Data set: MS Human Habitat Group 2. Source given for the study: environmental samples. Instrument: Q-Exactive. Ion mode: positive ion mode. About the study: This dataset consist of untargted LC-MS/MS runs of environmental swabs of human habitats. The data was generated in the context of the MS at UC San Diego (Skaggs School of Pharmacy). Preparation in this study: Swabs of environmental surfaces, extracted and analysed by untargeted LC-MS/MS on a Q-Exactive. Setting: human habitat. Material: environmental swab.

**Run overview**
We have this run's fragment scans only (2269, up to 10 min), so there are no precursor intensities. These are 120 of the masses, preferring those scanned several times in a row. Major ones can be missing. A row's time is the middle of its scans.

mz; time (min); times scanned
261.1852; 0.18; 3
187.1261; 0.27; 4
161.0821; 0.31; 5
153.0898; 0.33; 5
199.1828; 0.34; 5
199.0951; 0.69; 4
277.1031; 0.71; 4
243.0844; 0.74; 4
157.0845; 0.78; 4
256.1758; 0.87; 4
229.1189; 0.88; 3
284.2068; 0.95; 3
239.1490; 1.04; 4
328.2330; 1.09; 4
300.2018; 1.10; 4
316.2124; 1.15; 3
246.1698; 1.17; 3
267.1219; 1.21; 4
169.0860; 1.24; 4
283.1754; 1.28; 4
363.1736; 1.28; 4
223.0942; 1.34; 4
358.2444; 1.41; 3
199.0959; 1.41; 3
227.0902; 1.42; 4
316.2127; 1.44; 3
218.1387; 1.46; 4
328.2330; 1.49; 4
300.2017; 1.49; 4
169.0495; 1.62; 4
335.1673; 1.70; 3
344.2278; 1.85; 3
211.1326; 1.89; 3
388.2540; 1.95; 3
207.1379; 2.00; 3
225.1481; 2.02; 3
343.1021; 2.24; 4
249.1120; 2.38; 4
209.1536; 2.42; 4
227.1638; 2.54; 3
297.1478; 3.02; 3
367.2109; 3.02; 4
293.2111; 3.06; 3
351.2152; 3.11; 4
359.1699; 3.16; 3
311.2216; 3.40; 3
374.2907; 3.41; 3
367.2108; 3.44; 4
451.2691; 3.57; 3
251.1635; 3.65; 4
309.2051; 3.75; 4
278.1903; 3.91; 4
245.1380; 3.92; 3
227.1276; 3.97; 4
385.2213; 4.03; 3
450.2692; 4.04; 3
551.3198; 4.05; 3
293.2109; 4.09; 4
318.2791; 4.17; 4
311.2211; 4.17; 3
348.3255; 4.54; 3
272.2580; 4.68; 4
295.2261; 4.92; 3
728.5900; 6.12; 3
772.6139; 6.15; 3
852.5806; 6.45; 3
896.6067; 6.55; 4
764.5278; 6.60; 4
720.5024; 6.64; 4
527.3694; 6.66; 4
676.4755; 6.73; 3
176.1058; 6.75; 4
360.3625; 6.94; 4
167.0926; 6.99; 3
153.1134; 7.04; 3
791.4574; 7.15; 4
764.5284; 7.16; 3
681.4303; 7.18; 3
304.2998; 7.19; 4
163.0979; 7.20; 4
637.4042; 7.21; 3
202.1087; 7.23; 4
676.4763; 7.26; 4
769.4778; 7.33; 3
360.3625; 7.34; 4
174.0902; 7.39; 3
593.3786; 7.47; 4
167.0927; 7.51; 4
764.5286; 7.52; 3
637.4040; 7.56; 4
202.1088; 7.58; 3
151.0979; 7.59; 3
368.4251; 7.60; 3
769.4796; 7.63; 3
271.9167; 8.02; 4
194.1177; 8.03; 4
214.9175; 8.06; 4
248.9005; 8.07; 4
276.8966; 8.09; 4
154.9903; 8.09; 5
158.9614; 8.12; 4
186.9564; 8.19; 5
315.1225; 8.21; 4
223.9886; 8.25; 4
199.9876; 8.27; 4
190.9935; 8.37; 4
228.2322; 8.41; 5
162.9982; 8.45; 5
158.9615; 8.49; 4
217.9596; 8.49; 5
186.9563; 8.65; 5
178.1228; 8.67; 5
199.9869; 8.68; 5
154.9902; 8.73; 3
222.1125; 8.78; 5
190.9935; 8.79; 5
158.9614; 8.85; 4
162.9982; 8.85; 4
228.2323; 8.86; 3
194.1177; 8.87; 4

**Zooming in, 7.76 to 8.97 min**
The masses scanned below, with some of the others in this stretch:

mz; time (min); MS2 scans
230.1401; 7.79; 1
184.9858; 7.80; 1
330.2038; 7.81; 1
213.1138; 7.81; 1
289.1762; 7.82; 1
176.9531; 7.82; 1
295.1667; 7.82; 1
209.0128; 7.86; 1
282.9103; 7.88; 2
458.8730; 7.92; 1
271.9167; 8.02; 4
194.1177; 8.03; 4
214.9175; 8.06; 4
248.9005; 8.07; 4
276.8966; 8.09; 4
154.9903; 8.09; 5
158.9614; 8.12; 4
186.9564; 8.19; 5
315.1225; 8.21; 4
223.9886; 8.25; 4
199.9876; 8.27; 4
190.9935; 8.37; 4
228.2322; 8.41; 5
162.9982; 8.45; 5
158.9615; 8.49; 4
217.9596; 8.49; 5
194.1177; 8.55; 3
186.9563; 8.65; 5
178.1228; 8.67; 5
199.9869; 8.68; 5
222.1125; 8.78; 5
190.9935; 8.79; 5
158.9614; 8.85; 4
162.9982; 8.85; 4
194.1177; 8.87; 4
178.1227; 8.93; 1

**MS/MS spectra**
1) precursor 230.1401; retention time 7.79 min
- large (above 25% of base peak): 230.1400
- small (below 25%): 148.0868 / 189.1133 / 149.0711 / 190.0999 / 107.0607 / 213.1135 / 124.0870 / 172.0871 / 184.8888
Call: Composition C12H16N5+; not identified further.
Annotated peaks: 230.1400 precursor | 213.1135 C12H13N4+ (loss of NH3) | 189.1133 C10H13N4+ (loss of C2H3N) | 172.0871 C10H10N3+ (loss of C2H6N2) | 148.0868 C8H10N3+ (loss of C4H6N2) | 124.0870 C6H10N3+ | 107.0607 C6H7N2+

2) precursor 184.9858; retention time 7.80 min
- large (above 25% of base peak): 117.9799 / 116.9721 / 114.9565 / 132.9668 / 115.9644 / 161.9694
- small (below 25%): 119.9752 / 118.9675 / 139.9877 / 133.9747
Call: Likely inorganic or metal-containing ion.

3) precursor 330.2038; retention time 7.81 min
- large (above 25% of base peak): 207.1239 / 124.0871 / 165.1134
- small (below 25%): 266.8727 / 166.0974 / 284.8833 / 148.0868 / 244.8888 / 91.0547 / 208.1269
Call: Low-mass fragments fit 166.0974 C8H12N3O+, 124.0871 C6H10N3+, 91.0547 C7H7+. Formula candidates: C16H24N7O+, score 0.11.

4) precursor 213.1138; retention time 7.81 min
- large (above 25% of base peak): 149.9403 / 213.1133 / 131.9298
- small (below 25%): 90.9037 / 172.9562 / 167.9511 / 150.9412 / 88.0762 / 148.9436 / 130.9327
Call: Likely inorganic or metal-containing ion.

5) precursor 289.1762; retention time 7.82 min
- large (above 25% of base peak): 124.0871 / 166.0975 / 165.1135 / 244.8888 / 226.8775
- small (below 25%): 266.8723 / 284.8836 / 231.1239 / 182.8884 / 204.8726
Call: Low-mass fragments fit 166.0975 C8H12N3O+, 124.0871 C6H10N3+.

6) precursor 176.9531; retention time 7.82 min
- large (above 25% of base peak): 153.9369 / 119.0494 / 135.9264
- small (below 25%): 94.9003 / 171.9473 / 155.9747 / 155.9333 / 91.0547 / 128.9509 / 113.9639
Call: Likely inorganic or metal-containing ion.

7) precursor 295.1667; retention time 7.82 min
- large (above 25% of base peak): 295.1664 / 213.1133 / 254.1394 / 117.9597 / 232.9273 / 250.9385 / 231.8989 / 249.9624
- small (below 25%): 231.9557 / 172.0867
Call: Tentative composition C16H19N6+. Much of the strong signal is not assigned to this ion.

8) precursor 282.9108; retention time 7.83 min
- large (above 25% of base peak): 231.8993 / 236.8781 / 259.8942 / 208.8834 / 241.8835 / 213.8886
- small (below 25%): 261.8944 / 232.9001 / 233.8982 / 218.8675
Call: Likely inorganic or metal-containing ion.

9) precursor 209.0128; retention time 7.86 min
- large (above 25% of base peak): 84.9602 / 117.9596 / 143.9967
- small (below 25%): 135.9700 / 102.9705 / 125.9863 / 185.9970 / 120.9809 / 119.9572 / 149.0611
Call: Likely inorganic or metal-containing ion.

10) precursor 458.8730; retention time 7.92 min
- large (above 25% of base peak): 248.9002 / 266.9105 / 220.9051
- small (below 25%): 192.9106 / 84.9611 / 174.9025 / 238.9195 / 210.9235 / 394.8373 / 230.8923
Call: Likely inorganic or metal-containing ion.

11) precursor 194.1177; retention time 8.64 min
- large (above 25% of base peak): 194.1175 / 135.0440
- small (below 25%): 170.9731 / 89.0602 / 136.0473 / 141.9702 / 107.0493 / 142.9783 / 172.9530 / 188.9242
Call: Composition C11H16NO2+; not identified further.
Annotated peaks: 194.1175 precursor | 135.0440 C8H7O2+ (loss of C3H9N) | 107.0493 C7H7O+ (loss of C4H9NO)

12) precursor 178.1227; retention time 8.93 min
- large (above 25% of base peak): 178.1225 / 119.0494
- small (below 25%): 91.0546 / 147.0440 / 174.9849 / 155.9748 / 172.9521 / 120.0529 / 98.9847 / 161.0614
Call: Composition C11H16NO+; not identified further.
Annotated peaks: 178.1225 precursor | 119.0494 C8H7O+ (loss of C3H9N) | 91.0546 C7H7+ (loss of C4H9NO)

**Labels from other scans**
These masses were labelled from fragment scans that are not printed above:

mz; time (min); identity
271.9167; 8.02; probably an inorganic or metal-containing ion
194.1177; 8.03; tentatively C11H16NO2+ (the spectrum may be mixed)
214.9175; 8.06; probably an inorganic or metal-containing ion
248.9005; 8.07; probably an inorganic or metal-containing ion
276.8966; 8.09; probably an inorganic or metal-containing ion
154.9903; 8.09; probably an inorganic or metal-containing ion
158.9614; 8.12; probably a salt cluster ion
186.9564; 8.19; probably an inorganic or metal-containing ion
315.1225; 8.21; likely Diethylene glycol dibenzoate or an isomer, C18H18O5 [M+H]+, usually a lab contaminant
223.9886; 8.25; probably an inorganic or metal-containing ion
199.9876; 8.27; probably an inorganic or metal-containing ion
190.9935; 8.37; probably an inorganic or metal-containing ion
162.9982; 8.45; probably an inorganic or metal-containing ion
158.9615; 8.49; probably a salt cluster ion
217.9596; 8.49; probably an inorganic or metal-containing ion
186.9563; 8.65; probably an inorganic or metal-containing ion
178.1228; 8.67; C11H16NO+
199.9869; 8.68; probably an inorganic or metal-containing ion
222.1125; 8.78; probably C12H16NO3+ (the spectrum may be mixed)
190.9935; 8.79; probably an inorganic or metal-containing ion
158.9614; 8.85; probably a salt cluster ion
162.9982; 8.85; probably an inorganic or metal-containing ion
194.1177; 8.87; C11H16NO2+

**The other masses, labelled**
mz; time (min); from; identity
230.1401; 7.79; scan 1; C12H16N5+
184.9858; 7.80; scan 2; probably an inorganic or metal-containing ion
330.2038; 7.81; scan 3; no label
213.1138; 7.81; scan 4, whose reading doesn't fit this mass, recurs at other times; no label (perhaps background, or a peak's tail)
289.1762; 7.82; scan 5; no label
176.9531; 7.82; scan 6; probably an inorganic or metal-containing ion
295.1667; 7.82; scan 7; tentatively C16H19N6+ (the spectrum may be mixed)
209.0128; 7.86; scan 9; probably an inorganic or metal-containing ion
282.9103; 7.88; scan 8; probably an inorganic or metal-containing ion
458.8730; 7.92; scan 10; probably an inorganic or metal-containing ion
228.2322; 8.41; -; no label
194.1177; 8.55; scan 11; C11H16NO2+
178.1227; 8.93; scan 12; C11H16NO+